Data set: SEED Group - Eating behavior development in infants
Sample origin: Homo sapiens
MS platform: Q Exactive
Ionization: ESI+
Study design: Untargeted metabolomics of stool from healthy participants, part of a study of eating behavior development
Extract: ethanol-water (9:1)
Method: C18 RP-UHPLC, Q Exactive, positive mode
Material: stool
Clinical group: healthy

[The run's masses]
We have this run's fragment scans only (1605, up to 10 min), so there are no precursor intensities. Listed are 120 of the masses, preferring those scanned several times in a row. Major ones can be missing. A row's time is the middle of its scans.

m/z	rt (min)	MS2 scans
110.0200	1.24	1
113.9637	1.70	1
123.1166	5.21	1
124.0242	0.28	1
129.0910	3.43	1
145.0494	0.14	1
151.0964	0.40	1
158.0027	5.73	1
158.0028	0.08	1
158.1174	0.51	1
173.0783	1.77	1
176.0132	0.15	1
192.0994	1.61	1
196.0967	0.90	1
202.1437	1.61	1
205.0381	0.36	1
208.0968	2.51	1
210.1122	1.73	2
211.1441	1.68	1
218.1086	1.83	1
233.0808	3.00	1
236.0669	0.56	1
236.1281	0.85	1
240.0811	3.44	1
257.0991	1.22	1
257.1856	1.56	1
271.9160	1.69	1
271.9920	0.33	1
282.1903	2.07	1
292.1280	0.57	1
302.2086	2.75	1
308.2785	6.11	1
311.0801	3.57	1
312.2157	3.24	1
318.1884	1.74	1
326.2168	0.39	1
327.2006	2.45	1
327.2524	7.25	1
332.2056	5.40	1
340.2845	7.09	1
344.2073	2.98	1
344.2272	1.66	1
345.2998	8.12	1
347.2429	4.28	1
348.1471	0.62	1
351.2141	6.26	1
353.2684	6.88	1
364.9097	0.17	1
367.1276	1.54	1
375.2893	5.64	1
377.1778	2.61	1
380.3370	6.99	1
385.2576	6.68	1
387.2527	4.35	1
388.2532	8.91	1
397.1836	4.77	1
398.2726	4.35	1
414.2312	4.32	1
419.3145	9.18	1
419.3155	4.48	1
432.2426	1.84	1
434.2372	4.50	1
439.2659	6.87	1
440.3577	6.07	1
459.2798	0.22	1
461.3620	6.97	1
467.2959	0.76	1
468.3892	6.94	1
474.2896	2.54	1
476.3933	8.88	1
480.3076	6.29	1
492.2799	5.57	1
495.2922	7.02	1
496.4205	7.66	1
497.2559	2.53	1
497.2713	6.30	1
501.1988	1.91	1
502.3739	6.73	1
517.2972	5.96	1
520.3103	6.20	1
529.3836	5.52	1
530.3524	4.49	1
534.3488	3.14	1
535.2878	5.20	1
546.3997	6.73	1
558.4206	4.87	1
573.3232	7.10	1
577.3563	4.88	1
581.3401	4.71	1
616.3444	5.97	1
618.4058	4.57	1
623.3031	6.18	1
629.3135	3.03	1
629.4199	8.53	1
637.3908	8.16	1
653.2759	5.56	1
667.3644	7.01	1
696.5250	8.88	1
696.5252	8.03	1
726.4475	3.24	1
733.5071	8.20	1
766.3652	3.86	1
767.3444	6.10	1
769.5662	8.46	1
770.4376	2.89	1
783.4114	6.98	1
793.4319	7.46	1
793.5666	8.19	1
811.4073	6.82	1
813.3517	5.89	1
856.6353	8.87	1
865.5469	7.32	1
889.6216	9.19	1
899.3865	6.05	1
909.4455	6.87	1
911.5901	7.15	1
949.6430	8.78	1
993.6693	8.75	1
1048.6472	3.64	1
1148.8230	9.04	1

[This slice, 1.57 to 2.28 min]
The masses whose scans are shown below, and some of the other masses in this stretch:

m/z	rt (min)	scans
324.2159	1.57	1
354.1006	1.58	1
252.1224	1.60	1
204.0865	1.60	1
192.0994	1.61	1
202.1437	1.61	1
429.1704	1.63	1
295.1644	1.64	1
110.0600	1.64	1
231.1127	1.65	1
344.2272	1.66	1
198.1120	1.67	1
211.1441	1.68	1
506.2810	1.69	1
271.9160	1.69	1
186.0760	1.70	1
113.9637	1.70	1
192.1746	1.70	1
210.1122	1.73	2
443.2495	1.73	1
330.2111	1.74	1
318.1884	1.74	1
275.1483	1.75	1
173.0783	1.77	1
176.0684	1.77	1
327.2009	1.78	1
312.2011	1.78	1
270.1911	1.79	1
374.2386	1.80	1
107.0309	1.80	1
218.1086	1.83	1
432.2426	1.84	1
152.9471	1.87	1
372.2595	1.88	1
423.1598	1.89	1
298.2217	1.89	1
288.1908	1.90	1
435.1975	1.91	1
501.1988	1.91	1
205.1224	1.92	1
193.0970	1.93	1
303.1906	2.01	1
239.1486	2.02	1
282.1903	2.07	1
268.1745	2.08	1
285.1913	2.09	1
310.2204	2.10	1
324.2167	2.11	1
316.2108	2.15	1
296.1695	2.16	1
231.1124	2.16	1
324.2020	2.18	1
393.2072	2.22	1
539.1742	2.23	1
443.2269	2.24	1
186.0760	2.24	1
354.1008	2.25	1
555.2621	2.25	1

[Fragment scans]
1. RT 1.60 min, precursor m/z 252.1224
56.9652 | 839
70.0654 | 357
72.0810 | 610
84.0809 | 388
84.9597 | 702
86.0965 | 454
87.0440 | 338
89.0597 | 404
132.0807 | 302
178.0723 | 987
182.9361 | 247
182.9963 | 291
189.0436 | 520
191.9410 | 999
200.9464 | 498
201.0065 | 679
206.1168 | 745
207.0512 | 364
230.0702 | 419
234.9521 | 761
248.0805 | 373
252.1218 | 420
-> The ion is C13H18NO4+. This scan alone may not settle the call. Much of the strong signal is not assigned to this ion.

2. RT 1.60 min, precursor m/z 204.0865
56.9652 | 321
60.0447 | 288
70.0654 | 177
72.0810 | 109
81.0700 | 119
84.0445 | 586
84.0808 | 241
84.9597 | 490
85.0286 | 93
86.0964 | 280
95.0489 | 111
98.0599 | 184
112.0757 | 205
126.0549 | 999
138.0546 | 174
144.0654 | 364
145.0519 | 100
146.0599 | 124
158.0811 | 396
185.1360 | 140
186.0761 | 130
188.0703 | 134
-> The ion is C8H14NO5+.
Annotated peaks: 186.0761 C8H12NO4+; 158.0811 C7H12NO3+; 144.0654 C6H10NO3+; 138.0546 C7H8NO2+; 126.0549 C6H8NO2+; 112.0757 C6H10NO+; 98.0599 C5H8NO+; 95.0489 C6H7O+; 86.0964 C5H12N+; 85.0286 C4H5O2+; 84.0808 C5H10N+; 84.0445 C4H6NO+; 81.0700 C6H9+; 72.0810 C4H10N+; 70.0654 C4H8N+; 60.0447 C2H6NO+

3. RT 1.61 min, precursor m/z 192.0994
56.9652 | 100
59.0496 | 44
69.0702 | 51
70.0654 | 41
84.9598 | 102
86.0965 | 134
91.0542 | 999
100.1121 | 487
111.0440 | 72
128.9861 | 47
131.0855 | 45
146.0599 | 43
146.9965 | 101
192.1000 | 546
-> C9H15NNaO2+; most likely C9H15NO2 as [M+Na]+. No structure assigned. Another ion of the same compound would help confirm this.
Annotated peaks: 192.1000 precursor; 111.0440 C6H7O2+; 100.1121 C6H14N+; 91.0542 C7H7+; 86.0965 C5H12N+; 70.0654 C4H8N+; 69.0702 C5H9+; 59.0496 C3H7O+

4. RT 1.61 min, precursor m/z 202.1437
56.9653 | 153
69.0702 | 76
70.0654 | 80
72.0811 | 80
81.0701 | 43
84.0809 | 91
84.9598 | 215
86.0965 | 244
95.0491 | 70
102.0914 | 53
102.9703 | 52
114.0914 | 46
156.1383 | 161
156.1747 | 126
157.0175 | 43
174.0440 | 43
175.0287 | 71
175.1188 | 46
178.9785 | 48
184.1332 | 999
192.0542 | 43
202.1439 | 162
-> Tentative composition C10H20NO3+.
Annotated peaks: 202.1439 precursor; 184.1332 C10H18NO2+; 156.1383 C9H18NO+; 114.0914 C6H12NO+; 102.0914 C5H12NO+; 95.0491 C6H7O+; 86.0965 C5H12N+; 84.0809 C5H10N+; 81.0701 C6H9+; 72.0811 C4H10N+; 70.0654 C4H8N+; 69.0702 C5H9+

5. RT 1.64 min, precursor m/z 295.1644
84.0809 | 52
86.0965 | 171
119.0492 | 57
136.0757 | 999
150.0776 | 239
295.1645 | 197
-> C15H22N2O4, [M+H]+: H-Tyr-Leu-OH or an isomer (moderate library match). CC(C)CC(NC(=O)C(N)Cc1ccc(O)cc1)C(=O)O The spectrum does not separate it from H-Tyr-Ile-OH (CCC(C)C(NC(=O)C(N)Cc1ccc(O)cc1)C(=O)O).
Annotated peaks: 295.1645 precursor; 136.0757 C8H10NO+; 119.0492 C8H7O+; 86.0965 C5H12N+; 84.0809 C5H10N+

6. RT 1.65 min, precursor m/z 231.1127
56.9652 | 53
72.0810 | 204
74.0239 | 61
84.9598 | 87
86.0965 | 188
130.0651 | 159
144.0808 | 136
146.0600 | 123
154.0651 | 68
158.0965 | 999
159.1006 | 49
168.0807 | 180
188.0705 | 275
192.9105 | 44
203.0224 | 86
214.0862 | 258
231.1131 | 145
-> [M+H]+ of C13H14N2O2. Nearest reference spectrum Tetrahydroharman-3-carboxylic acid, CC1NC(C(=O)O)Cc2c1[nH]c1ccccc21; the fit is partial, so an isomer is as likely.
Annotated peaks: 231.1131 precursor; 214.0862 C13H12NO2+; 188.0705 C11H10NO2+; 168.0807 C12H10N+; 158.0965 C11H12N+; 154.0651 C11H8N+; 146.0600 C9H8NO+; 144.0808 C10H10N+; 130.0651 C9H8N+; 74.0239 C2H4NO2+

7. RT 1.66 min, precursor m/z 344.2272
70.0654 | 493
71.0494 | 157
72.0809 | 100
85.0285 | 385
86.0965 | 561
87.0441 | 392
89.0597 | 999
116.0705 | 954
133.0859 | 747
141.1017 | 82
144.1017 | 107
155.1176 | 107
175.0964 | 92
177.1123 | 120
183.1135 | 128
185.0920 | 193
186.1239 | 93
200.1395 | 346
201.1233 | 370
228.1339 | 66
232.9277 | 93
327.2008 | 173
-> The ion is C14H34NO8+.
Annotated peaks: 327.2008 C14H31O8+; 177.1123 C8H17O4+; 175.0964 C8H15O4+; 89.0597 C4H9O2+; 87.0441 C4H7O2+; 85.0285 C4H5O2+; 71.0494 C4H7O+

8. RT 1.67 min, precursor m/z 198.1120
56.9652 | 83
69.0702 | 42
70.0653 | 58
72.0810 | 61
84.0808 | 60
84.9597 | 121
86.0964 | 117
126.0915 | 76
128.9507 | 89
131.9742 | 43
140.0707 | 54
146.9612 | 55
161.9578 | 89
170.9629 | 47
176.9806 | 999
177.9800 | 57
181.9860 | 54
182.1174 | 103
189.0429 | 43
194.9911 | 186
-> Tentative composition C10H16NO3+. Much of the strong signal is not assigned to this ion.

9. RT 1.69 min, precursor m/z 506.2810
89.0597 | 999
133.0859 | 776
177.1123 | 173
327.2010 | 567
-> C20H44NO13+; most likely C20H40O13 as [M+NH4]+. No structure assigned. Likely class: Organooxygen compounds.
Chance of each structure for C20H40O13 [M+NH4]+: OCCOCCOCCOCCOCCOCCOCCOC1OC(CO)C(O)C(O)C1O (in silico): 0.20; other: 0.80
Annotated peaks: 327.2010 C14H31O8+; 177.1123 C8H17O4+; 89.0597 C4H9O2+

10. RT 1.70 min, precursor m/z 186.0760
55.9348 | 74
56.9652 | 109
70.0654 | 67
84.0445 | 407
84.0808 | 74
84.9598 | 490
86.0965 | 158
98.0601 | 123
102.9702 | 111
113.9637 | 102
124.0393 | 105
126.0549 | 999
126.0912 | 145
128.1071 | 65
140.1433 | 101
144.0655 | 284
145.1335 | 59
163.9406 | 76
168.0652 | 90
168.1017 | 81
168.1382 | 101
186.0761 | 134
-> The ion is C8H12NO4+.
Chance of each structure for C8H13NO5 [M+H-H2O]+: CC(=O)NC1C2OCC(O2)C(O)C1O: 0.17; other: 0.83
Annotated peaks: 186.0761 precursor; 168.0652 C8H10NO3+; 144.0655 C6H10NO3+; 126.0549 C6H8NO2+; 124.0393 C6H6NO2+; 98.0601 C5H8NO+; 86.0965 C5H12N+; 84.0808 C5H10N+; 84.0445 C4H6NO+; 70.0654 C4H8N+

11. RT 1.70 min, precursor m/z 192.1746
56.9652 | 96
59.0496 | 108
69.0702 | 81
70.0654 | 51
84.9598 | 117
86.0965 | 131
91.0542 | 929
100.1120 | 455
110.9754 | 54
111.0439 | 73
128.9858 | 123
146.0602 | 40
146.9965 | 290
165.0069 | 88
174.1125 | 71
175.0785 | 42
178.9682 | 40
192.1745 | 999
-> The ion is C13H22N+.
Annotated peaks: 192.1745 precursor; 100.1120 C6H14N+; 91.0542 C7H7+; 86.0965 C5H12N+; 70.0654 C4H8N+; 69.0702 C5H9+

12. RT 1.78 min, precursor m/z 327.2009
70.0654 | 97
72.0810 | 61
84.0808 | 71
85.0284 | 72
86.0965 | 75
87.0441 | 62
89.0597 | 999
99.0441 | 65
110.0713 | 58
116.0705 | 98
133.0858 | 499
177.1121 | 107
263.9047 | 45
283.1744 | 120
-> [M+H]+ of C14H30O8: heptaethylene glycol, OCCOCCOCCOCCOCCOCCOCCO.
Chance of each structure for C14H30O8 [M+H]+: heptaethylene glycol, OCCOCCOCCOCCOCCOCCOCCO: 0.94; other: 0.06
Annotated peaks: 283.1744 C12H27O7+; 177.1121 C8H17O4+ (*CCOCCOCCOCCO); 99.0441 C5H7O2+; 89.0597 C4H9O2+ (*CCOCCO); 87.0441 C4H7O2+; 85.0284 C4H5O2+

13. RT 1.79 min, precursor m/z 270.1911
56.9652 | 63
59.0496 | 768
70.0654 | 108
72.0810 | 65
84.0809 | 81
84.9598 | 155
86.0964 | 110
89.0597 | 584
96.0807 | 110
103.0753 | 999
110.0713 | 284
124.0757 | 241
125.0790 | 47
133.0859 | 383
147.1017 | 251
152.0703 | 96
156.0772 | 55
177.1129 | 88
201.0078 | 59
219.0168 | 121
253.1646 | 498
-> The ion is C11H28NO6+.
Annotated peaks: 253.1646 C11H25O6+; 177.1129 C8H17O4+; 147.1017 C7H15O3+; 103.0753 C5H11O2+; 89.0597 C4H9O2+; 59.0496 C3H7O+

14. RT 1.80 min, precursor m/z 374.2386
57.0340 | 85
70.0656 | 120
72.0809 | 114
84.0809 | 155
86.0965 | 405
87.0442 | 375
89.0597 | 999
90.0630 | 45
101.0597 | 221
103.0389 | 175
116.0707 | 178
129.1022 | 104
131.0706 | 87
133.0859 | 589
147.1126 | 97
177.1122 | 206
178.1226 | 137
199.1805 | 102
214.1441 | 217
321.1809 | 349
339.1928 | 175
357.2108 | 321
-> The ion is C15H36NO9+.
Annotated peaks: 357.2108 C15H33O9+; 178.1226 C11H16NO+; 177.1122 C8H17O4+; 131.0706 C6H11O3+; 103.0389 C4H7O3+; 101.0597 C5H9O2+; 89.0597 C4H9O2+; 87.0442 C4H7O2+; 57.0340 C3H5O+

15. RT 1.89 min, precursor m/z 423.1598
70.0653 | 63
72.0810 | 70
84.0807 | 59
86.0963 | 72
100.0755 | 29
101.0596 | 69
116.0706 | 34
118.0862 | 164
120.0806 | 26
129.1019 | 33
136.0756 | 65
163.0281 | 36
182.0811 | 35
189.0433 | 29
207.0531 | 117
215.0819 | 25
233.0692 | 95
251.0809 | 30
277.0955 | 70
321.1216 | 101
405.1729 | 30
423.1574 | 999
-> Fragments with one fitting formula: 120.0806 C8H10N+, 118.0862 C5H12NO2+, 116.0706 C5H10NO2+, 86.0963 C5H12N+, 84.0807 C5H10N+, 72.0810 C4H10N+, 70.0653 C4H8N+. Commonly read as 120.0806 (phenylalanine immonium), 86.0963 (leucine or isoleucine immonium), 84.0807 (lysine or pipecolate immonium), though other structures fit.

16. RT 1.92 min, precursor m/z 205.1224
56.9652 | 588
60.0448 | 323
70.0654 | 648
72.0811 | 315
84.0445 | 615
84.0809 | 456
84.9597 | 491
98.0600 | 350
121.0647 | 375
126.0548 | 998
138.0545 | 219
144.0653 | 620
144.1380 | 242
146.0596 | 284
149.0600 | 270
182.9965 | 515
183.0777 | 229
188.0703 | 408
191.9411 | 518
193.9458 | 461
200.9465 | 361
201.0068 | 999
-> Neutral losses: C4H8 to 149.0600. Fragments with one fitting formula: 84.0809 C5H10N+, 72.0811 C4H10N+, 70.0654 C4H8N+. Commonly read as 84.0809 (lysine or pipecolate immonium), 70.0654 (proline immonium), though other structures fit.

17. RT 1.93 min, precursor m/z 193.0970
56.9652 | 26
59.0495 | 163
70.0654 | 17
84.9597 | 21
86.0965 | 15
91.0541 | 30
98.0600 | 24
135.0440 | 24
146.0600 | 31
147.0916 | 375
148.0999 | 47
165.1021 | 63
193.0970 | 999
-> The ion is C10H13N2O2+.
Chance of each structure for C10H12N2O2 [M+H]+: 1-pyridin-3-ylpyrrolidine-2-carboxylic acid, O=C(O)C1CCCN1c1cccnc1: 0.07; 2-(5,6,7,8-tetrahydro-1,8-naphthyridin-2-yl)acetic acid, O=C(O)Cc1ccc2c(n1)NCCC2: 0.03; other: 0.90
Annotated peaks: 193.0970 precursor; 165.1021 C9H13N2O+; 148.0999 C9H12N2+•; 147.0916 C9H11N2+; 146.0600 C9H8NO+; 135.0440 C8H7O2+; 98.0600 C5H8NO+; 91.0541 C7H7+; 70.0654 C4H8N+; 59.0495 C3H7O+

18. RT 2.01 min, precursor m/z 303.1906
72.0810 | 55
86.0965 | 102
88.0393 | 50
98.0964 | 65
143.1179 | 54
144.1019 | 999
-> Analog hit: H-Leu-Ile-OH | CCC(C)C(NC(=O)C(N)CC(C)C)C(=O)O | [M+H]+ | delta +58.0055 | +C2H2O2. 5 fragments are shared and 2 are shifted. That gives C14H26N2O5 ([M+H]+). Treat the relationship as a lead only.
Annotated peaks: 144.1019 C7H14NO2+; 86.0965 C5H12N+; 72.0810 C4H10N+

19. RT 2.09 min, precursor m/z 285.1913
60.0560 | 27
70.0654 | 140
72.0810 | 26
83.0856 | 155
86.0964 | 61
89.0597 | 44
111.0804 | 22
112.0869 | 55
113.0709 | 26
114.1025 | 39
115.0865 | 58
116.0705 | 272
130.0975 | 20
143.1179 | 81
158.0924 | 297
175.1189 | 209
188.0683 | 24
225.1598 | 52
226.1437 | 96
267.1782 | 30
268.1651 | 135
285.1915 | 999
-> Level 3: related to the [M+H]+ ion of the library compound, CCCCCCCC(=O)NC(CCCNC(=N)N)C(=O)O, with -CH4 (-16.0313 Da). 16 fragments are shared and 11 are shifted. Ion C13H25N4O3+, neutral C13H24N4O3. The link is tentative.
Annotated peaks: 285.1915 precursor; 268.1651 C13H22N3O3+; 226.1437 C12H20NO3+; 225.1598 C12H21N2O2+; 175.1189 C6H15N4O2+; 158.0924 C6H12N3O2+; 130.0975 C5H12N3O+; 116.0705 C5H10NO2+; 115.0865 C5H11N2O+; 114.1025 C5H12N3+; 113.0709 C5H9N2O+; 112.0869 C5H10N3+; 111.0804 C7H11O+; 86.0964 C5H12N+; 72.0810 C4H10N+; 70.0654 C4H8N+

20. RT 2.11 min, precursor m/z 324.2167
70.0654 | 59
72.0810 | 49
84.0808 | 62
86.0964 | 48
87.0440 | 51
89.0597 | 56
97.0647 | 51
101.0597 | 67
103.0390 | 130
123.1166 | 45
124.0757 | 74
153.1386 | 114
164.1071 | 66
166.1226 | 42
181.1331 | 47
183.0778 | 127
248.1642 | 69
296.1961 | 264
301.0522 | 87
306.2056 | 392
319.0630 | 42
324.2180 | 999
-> The ion is C18H30NO4+.
Annotated peaks: 324.2180 precursor; 306.2056 C18H28NO3+; 248.1642 C15H22NO2+; 166.1226 C10H16NO+; 164.1071 C10H14NO+; 124.0757 C7H10NO+; 123.1166 C9H15+; 103.0390 C4H7O3+; 101.0597 C5H9O2+; 97.0647 C6H9O+; 87.0440 C4H7O2+; 86.0964 C5H12N+; 84.0808 C5H10N+; 72.0810 C4H10N+; 70.0654 C4H8N+

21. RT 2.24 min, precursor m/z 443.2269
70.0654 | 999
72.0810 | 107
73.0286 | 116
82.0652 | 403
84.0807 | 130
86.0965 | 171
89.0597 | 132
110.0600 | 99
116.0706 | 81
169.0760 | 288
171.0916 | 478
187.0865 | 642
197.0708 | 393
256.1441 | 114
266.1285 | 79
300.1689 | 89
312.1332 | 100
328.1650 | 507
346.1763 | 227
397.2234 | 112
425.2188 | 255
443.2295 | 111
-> C23H31N4O5+; most likely C23H30N4O5 as [M+H]+. No structure assigned.
Annotated peaks: 443.2295 precursor; 425.2188 C23H29N4O4+; 397.2234 C22H29N4O3+; 346.1763 C18H24N3O4+; 328.1650 C18H22N3O3+; 312.1332 C17H18N3O3+; 300.1689 C17H22N3O2+; 266.1285 C16H16N3O+; 256.1441 C15H18N3O+; 197.0708 C12H9N2O+; 187.0865 C11H11N2O+; 171.0916 C11H11N2+; 169.0760 C11H9N2+; 116.0706 C5H10NO2+; 110.0600 C6H8NO+; 86.0965 C5H12N+; 84.0807 C5H10N+; 82.0652 C5H8N+; 73.0286 C3H5O2+; 72.0810 C4H10N+; 70.0654 C4H8N+

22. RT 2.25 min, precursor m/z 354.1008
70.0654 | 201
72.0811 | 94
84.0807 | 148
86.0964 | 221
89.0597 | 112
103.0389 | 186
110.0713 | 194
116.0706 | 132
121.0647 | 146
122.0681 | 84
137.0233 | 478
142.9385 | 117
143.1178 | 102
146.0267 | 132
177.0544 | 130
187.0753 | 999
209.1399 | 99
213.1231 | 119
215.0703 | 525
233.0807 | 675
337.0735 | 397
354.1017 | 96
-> The ion is C16H20NO6S+.
Annotated peaks: 354.1017 precursor; 337.0735 C16H17O6S+; 233.0807 C13H13O4+; 215.0703 C13H11O3+; 187.0753 C12H11O2+; 177.0544 C10H9O3+; 146.0267 C5H8NO2S+; 137.0233 C7H5O3+; 121.0647 C8H9O+; 116.0706 C5H10NO2+; 103.0389 C4H7O3+; 89.0597 C4H9O2+; 86.0964 C5H12N+; 84.0807 C5H10N+; 72.0811 C4H10N+; 70.0654 C4H8N+

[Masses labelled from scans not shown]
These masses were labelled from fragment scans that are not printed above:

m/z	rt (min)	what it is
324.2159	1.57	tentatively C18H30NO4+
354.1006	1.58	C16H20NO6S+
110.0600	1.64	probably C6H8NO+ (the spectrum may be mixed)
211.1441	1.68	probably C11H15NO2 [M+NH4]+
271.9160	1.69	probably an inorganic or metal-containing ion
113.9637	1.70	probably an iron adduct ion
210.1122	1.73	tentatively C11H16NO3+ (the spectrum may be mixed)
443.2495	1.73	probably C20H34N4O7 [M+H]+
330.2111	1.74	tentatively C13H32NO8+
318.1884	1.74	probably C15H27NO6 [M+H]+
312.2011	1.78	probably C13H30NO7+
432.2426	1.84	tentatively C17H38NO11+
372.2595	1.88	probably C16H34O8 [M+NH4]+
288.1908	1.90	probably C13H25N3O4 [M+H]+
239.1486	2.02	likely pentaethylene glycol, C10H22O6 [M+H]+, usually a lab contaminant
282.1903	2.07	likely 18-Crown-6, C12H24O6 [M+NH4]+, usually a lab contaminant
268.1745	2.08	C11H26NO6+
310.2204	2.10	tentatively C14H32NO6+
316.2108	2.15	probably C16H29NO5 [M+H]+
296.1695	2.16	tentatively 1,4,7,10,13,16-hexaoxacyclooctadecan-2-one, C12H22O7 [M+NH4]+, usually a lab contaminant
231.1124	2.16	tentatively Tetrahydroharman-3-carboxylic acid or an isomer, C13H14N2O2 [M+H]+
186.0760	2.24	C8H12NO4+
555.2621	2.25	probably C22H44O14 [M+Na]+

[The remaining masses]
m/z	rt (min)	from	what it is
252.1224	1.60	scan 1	probably C13H18NO4+ (the spectrum may be mixed)
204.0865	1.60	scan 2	C8H14NO5+
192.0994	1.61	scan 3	probably C9H15NO2 [M+Na]+
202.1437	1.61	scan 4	tentatively C10H20NO3+
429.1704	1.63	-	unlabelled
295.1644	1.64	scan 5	tentatively H-Tyr-Leu-OH or an isomer, C15H22N2O4 [M+H]+
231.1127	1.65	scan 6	tentatively Tetrahydroharman-3-carboxylic acid or an isomer, C13H14N2O2 [M+H]+
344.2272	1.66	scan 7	C14H34NO8+
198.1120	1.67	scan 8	tentatively C10H16NO3+ (the spectrum may be mixed)
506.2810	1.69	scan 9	probably C20H40O13 [M+NH4]+
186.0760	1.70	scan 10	C8H12NO4+
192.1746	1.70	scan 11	C13H22N+
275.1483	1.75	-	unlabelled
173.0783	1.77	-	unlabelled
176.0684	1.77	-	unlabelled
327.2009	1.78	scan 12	heptaethylene glycol, C14H30O8 [M+H]+, usually a lab contaminant
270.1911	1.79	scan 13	C11H28NO6+
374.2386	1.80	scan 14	C15H36NO9+
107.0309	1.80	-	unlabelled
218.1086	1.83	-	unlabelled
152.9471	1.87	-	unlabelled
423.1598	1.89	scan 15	unlabelled
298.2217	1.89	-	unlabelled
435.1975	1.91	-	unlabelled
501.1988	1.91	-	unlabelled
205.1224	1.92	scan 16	unlabelled
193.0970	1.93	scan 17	C10H13N2O2+
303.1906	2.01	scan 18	probably C14H26N2O5 [M+H]+
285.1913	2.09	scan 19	probably C13H24N4O3 [M+H]+
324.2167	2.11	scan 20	C18H30NO4+
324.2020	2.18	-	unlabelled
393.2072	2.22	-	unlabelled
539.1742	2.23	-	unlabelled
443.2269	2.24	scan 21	probably C23H30N4O5 [M+H]+
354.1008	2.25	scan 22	C16H20NO6S+